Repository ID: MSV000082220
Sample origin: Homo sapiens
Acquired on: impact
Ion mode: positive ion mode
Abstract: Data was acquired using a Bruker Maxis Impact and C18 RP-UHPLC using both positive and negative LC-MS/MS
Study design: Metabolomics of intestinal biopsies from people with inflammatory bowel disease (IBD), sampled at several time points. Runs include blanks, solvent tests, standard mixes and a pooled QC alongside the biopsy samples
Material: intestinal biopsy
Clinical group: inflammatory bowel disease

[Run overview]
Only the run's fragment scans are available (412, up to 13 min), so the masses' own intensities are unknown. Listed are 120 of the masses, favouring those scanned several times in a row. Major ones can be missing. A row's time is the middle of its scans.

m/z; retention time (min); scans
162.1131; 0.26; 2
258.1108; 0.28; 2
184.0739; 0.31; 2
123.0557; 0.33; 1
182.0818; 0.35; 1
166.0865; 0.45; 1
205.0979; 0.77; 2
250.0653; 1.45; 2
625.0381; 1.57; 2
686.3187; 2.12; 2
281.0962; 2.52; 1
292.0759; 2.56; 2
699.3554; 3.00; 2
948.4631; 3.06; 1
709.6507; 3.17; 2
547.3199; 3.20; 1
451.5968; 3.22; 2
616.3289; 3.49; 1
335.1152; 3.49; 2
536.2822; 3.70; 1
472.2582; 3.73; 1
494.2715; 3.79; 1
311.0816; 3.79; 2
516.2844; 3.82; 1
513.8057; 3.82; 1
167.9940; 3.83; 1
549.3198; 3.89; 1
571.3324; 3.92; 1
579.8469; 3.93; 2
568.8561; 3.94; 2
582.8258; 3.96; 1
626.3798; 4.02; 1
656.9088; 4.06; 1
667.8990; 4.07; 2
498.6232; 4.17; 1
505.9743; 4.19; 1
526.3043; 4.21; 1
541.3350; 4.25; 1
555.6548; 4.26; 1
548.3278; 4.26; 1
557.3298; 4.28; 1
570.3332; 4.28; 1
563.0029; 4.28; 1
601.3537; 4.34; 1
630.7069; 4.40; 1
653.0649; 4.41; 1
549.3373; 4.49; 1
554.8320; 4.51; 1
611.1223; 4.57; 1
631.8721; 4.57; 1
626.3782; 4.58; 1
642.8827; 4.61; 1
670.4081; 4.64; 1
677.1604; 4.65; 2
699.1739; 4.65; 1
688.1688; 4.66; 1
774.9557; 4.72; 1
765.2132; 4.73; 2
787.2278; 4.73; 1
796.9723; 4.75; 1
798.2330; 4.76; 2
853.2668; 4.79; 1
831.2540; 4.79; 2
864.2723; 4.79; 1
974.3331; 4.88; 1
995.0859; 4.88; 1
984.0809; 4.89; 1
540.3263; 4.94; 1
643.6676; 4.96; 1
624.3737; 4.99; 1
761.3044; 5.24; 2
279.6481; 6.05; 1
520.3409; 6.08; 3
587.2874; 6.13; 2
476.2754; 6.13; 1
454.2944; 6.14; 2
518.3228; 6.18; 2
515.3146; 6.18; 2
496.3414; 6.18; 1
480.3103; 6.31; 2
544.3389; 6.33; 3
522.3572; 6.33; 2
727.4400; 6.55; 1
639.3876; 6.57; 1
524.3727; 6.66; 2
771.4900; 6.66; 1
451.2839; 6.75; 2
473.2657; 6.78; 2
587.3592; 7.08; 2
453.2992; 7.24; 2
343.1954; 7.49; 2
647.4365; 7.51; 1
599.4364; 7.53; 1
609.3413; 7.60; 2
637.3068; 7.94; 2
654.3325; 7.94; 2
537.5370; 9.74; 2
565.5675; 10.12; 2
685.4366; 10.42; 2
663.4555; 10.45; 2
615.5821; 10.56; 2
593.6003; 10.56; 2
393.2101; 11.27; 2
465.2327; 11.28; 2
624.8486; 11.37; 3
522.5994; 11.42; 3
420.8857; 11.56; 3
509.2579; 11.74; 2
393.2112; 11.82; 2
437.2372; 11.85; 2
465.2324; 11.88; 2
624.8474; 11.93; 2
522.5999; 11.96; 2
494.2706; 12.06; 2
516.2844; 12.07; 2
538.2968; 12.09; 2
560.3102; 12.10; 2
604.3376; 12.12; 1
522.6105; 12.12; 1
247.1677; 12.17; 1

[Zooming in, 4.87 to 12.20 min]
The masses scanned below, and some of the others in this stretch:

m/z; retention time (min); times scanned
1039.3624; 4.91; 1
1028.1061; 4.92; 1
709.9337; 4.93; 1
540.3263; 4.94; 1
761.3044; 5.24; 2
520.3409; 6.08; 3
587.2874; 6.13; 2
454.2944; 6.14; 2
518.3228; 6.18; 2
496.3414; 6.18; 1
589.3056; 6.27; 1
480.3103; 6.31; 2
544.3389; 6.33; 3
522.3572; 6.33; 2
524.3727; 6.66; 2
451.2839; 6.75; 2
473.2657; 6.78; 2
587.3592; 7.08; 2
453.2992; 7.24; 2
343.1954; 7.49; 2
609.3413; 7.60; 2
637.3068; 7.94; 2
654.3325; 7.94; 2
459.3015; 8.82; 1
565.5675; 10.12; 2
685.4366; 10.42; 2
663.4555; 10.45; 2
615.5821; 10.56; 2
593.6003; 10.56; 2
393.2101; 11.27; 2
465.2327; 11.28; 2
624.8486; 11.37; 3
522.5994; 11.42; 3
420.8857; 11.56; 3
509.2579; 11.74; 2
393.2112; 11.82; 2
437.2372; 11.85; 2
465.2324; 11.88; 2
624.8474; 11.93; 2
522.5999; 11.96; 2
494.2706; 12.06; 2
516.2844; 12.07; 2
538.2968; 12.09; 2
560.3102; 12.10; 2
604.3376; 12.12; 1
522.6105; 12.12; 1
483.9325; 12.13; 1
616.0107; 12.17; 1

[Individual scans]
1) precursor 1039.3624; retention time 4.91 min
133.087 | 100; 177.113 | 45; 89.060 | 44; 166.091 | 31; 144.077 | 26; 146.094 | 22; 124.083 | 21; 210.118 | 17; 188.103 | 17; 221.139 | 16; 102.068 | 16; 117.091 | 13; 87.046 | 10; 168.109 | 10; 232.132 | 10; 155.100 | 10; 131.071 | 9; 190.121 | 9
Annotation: By mass alone: 89.060 C4H9O2+. Formula: undetermined. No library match.

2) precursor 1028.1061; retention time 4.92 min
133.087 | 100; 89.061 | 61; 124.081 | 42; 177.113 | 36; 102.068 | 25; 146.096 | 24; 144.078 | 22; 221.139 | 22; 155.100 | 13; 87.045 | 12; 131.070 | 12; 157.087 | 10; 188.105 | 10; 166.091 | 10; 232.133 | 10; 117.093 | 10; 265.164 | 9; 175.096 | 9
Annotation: By mass alone: 157.087 C8H13O3+, 89.061 C4H9O2+, 87.045 C4H7O2+. Formula: undetermined. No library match.

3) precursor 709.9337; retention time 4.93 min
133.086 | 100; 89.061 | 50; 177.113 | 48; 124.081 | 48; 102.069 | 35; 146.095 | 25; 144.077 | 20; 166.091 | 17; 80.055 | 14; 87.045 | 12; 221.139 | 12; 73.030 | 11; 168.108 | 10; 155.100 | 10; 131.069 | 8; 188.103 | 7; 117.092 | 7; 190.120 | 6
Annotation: By mass alone: 117.092 C6H13O2+, 89.061 C4H9O2+, 87.045 C4H7O2+. Formula: undetermined. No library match.

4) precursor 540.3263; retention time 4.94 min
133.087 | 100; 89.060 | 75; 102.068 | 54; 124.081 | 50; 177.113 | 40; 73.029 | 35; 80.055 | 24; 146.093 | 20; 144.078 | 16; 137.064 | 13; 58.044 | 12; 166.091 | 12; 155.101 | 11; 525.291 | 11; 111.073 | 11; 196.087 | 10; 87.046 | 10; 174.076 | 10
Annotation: By mass alone: 146.093 C5H12N3O2+, 89.060 C4H9O2+, 73.029 C3H5O2+. Formula: undetermined. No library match.

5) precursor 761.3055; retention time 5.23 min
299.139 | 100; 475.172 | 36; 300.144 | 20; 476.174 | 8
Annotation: [M+H]+ of C39H44N4O12; a weak lead is Bilirubin glucuronide, C=CC1=C(C)C(=Cc2[nH]c(Cc3[nH]c(C=C4NC(=O)C(C)=C4C=C)c(C)c3CCC(=O)O)c(CCC(=O)OC3OC(C(=O)O)C(O)C(O)C3O)c2C)NC1=O or something close to it. Estimated probability 0.53.
Possible structures for C39H44N4O12 [M+H]+ (probability):
Bilirubin glucuronide, C=CC1=C(C)C(=Cc2[nH]c(Cc3[nH]c(C=C4NC(=O)C(C)=C4C=C)c(C)c3CCC(=O)O)c(CCC(=O)OC3OC(C(=O)O)C(O)C(O)C3O)c2C)NC1=O (0.23)
mono(glucosyluronic acid)bilirubin, C=CC1=C(C)C(=Cc2[nH]c(Cc3[nH]c(C=C4NC(=O)C(C)=C4C=C)c(C)c3CCC(=O)OC3OC(C(=O)O)C(O)C(O)C3O)c(CCC(=O)O)c2C)NC1=O (0.21)
C=CC1=C(C)C(=Cc2[nH]c(Cc3[nH]c(C=C4NC(=O)C(C)=C4C=C)c(C)c3CCC(=O)O)c(CCC(=O)OC3C(O)C(O)OC(C(=O)O)C3O)c2C)NC1=O (0.03)
C=CC1=C(C)C(=Cc2[nH]c(Cc3[nH]c(C=C4NC(=O)C(C)=C4C=C)c(C)c3CCC(=O)O)c(CCC(=O)OC3C(O)OC(C(=O)O)C(O)C3O)c2C)NC1=O (0.03)
something else (0.50)
Peak formulas, by exact mass:
299.139 = C17H19N2O3+
475.172 = C23H27N2O9+

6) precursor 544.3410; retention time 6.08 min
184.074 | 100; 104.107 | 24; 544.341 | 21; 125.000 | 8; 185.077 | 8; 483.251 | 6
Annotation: lysophosphatidylcholine; LPC 20:4; C28H50NO7P; [M+H]+.
Peak formulas, by exact mass:
104.107 = C5H14NO+
125.000 = C2H6O4P+
184.074 = C5H15NO4P+
544.341 = C28H51NO7P+ (precursor)

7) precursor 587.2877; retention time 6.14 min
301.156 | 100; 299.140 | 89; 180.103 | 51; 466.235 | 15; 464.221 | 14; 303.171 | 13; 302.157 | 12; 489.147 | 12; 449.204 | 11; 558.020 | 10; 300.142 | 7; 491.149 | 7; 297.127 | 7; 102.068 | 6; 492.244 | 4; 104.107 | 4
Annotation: Likely formula C33H38N4O6 ([M+H]+, ion C33H39N4O6+). Estimated probability 0.95. Likely class: Tetrapyrroles and derivatives.
Possible structures for C33H38N4O6 [M+H]+ (probability):
C=CC1=C(C)C(=Cc2[nH]c(Cc3[nH]c(CC4NC(=O)C(C)=C4C=C)c(C)c3CCC(=O)O)c(CCC(=O)O)c2C)NC1=O (0.44)
something else (0.56)
Peak formulas, by exact mass:
104.107 = C5H14NO+
180.103 = C10H14NO2+
299.140 = C17H19N2O3+
301.156 = C17H21N2O3+
303.171 = C17H23N2O3+
464.221 = C26H30N3O5+
466.235 = C26H32N3O5+

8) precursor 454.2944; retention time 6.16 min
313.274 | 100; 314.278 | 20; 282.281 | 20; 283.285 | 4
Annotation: Level 3: LPE 16:0 | C21H44NO7P | [M+H]+.
Peak formulas, by exact mass:
282.281 = C18H36NO+
313.274 = C19H37O3+

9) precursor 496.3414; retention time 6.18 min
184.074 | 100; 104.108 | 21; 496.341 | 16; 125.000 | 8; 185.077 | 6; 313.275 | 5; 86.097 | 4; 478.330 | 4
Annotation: Fragments are those of a lysophosphatidylcholine. Mass fits LPC 16:0, C24H50NO7P, as [M+H]+.
Peak formulas, by exact mass:
86.097 = C5H12N+
104.108 = C5H14NO+
125.000 = C2H6O4P+
184.074 = C5H15NO4P+
313.275 = C19H37O3+
478.330 = C24H49NO6P+
496.341 = C24H51NO7P+ (precursor)

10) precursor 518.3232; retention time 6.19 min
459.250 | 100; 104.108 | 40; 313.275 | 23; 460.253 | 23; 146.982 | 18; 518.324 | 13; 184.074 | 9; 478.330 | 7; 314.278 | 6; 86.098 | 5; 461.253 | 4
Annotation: Elutes with scan 9, and together they fit one molecule, C24H50NO7P, as [M+H]+ there and [M+Na]+ here. Tentative: LPC 16:0 (C24H50NO7P, [M+Na]+). (lysophosphatidylcholine).
Peak formulas, by exact mass:
86.098 = C5H12N+
104.108 = C5H14NO+
146.982 = C2H5NaO4P+
313.275 = C19H37O3+
459.250 = C21H41NaO7P+
518.324 = C24H50NNaO7P+ (precursor)

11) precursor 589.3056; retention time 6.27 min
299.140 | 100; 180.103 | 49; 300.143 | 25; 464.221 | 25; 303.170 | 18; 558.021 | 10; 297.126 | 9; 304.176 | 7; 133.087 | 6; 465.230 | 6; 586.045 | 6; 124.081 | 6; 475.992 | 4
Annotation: [M+H]+ of C33H40N4O6; a weak lead is C=CC1=C(C)C(Cc2[nH]c(Cc3[nH]c(C=C4NC(=O)C(C)=C4CC)c(C)c3CCC(=O)O)c(CCC(=O)O)c2C)NC1=O or something close to it. Estimated probability 0.51.
Peak formulas, by exact mass:
180.103 = C10H14NO2+
297.126 = C17H17N2O3+
299.140 = C17H19N2O3+
464.221 = C26H30N3O5+
465.230 = C28H33O6+

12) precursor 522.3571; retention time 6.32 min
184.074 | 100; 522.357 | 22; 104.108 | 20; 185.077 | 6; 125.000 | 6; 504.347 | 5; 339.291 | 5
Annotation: Fragments are those of a lysophosphatidylcholine. Mass fits LPC 18:1, C26H52NO7P, as [M+H]+.
Peak formulas, by exact mass:
104.108 = C5H14NO+
125.000 = C2H6O4P+
184.074 = C5H15NO4P+
339.291 = C21H39O3+
504.347 = C26H51NO6P+
522.357 = C26H53NO7P+ (precursor)

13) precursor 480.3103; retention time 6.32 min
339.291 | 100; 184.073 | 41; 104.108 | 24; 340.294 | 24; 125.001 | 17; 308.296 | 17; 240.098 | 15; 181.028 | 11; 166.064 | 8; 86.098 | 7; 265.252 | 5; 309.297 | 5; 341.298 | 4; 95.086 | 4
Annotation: Ion formula C23H47NO7P+; adduct and structure open. Estimated probability 1.00. Likely class: Glycerophospholipids.
Peak formulas, by exact mass:
95.086 = C7H11+
104.108 = C5H14NO+
125.001 = C2H6O4P+
166.064 = C5H13NO3P+
181.028 = C5H10O5P+
184.073 = C5H15NO4P+
308.296 = C20H38NO+
339.291 = C21H39O3+

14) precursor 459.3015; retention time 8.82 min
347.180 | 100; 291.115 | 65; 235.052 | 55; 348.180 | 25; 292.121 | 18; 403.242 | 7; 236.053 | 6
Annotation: Likely formula C28H43O3P ([M+H]+, ion C28H44O3P+).

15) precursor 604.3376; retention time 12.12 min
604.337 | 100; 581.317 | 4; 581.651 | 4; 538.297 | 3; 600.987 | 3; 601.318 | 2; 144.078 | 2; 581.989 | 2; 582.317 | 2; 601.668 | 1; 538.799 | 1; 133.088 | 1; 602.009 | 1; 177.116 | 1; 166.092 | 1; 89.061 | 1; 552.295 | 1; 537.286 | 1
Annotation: By mass alone: 89.061 C4H9O2+. Formula: undetermined. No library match.

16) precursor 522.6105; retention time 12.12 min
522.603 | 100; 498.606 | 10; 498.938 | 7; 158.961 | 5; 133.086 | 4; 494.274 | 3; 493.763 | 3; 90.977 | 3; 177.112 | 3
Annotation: Likely inorganic or metal-containing ion. Estimated probability 0.65.

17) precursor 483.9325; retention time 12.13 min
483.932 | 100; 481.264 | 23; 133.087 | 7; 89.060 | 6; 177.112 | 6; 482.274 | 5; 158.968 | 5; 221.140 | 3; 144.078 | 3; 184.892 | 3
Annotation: By mass alone: 89.060 C4H9O2+. Formula: undetermined. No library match.

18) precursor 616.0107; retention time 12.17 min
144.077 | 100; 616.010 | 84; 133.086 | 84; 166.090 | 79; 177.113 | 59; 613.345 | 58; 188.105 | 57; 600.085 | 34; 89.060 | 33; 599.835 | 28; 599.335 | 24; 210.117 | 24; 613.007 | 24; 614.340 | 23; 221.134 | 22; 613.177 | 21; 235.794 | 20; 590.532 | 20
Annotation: By mass alone: 89.060 C4H9O2+. Formula: undetermined. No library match.

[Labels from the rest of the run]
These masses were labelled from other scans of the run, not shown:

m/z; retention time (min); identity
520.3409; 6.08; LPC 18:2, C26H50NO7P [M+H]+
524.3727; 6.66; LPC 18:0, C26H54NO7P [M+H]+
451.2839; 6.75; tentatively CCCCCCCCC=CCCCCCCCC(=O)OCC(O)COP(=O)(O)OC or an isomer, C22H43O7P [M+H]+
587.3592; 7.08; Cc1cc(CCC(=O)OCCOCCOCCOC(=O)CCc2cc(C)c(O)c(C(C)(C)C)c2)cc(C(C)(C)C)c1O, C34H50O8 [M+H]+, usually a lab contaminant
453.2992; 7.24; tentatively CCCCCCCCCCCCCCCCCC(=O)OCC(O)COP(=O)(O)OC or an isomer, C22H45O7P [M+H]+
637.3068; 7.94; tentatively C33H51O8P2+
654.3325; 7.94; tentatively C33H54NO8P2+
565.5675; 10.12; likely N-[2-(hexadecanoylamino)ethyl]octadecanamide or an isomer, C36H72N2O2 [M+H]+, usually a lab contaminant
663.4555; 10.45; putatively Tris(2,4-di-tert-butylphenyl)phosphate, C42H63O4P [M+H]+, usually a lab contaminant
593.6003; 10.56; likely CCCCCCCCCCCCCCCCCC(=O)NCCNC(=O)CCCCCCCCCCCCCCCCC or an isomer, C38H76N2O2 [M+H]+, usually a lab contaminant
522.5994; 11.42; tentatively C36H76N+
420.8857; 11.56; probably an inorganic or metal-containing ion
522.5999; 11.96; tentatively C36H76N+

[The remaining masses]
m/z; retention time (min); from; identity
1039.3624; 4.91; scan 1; unknown
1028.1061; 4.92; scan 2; unknown
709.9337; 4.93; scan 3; unknown
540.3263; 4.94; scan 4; unknown
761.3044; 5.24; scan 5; tentatively Bilirubin glucuronide or an isomer, C39H44N4O12 [M+H]+
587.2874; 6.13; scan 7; probably C33H38N4O6 [M+H]+
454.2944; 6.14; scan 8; LPE 16:0, C21H44NO7P [M+H]+
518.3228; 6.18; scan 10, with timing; probably [M+Na]+ of the molecule that gives 496.3414 (LPC 16:0)
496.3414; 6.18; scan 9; LPC 16:0, C24H50NO7P [M+H]+
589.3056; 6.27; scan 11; tentatively C=CC1=C(C)C(Cc2[nH]c(Cc3[nH]c(C=C4NC(=O)C(C)=C4CC)c(C)c3CCC(=O)O)c(CCC(=O)O)c2C)NC1=O or an isomer, C33H40N4O6 [M+H]+
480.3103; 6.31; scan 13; C23H47NO7P+
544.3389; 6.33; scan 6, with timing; LPC 20:4, C28H50NO7P [M+H]+, though it may just be [M+Na]+ of the molecule that gives 522.3572 (LPC 18:1)
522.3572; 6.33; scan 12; LPC 18:1, C26H52NO7P [M+H]+
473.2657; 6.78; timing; probably [M+Na]+ of the molecule that gives 451.2839 (tentatively CCCCCCCCC=CCCCCCCCC(=O)OCC(O)COP(=O)(O)OC or an isomer)
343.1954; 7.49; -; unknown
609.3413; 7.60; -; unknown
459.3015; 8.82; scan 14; probably C28H43O3P [M+H]+
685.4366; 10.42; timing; probably [M+Na]+ of the molecule that gives 663.4555 (putatively Tris(2,4-di-tert-butylphenyl)phosphate), usually a lab contaminant
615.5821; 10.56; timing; probably [M+Na]+ of the molecule that gives 593.6003 (C38H76N2O2), usually a lab contaminant
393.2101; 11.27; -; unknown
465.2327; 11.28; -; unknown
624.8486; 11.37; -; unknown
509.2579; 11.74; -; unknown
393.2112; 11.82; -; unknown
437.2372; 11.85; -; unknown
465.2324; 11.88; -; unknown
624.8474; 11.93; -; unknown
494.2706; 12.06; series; likely a PEG-type polymer or detergent, one of a series with steps of C2H4O
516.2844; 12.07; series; likely a PEG-type polymer or detergent, one of a series with steps of C2H4O
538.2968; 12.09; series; likely a PEG-type polymer or detergent, one of a series with steps of C2H4O
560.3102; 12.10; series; likely a PEG-type polymer or detergent, one of a series with steps of C2H4O
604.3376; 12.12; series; likely a PEG-type polymer or detergent, one of a series with steps of C2H4O
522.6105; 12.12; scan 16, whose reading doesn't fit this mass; unknown
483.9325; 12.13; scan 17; unknown
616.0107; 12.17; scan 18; unknown

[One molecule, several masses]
- At 6.18 min, 2 masses probably come from one molecule, LPC 16:0 (C24H50NO7P): 496.3414 [M+H]+ and 518.3228 [M+Na]+.
- At 6.75 min, 2 masses probably come from one molecule, tentatively CCCCCCCCC=CCCCCCCCC(=O)OCC(O)COP(=O)(O)OC or an isomer (C22H43O7P): 451.2839 [M+H]+ and 473.2657 [M+Na]+.
- At 10.45 min, 2 masses probably come from one molecule, putatively Tris(2,4-di-tert-butylphenyl)phosphate (C42H63O4P), usually a lab contaminant: 663.4555 [M+H]+ and 685.4366 [M+Na]+.
- At 10.56 min, 2 masses probably come from one molecule, likely CCCCCCCCCCCCCCCCCC(=O)NCCNC(=O)CCCCCCCCCCCCCCCCC or an isomer (C38H76N2O2), usually a lab contaminant: 593.6003 [M+H]+ and 615.5821 [M+Na]+.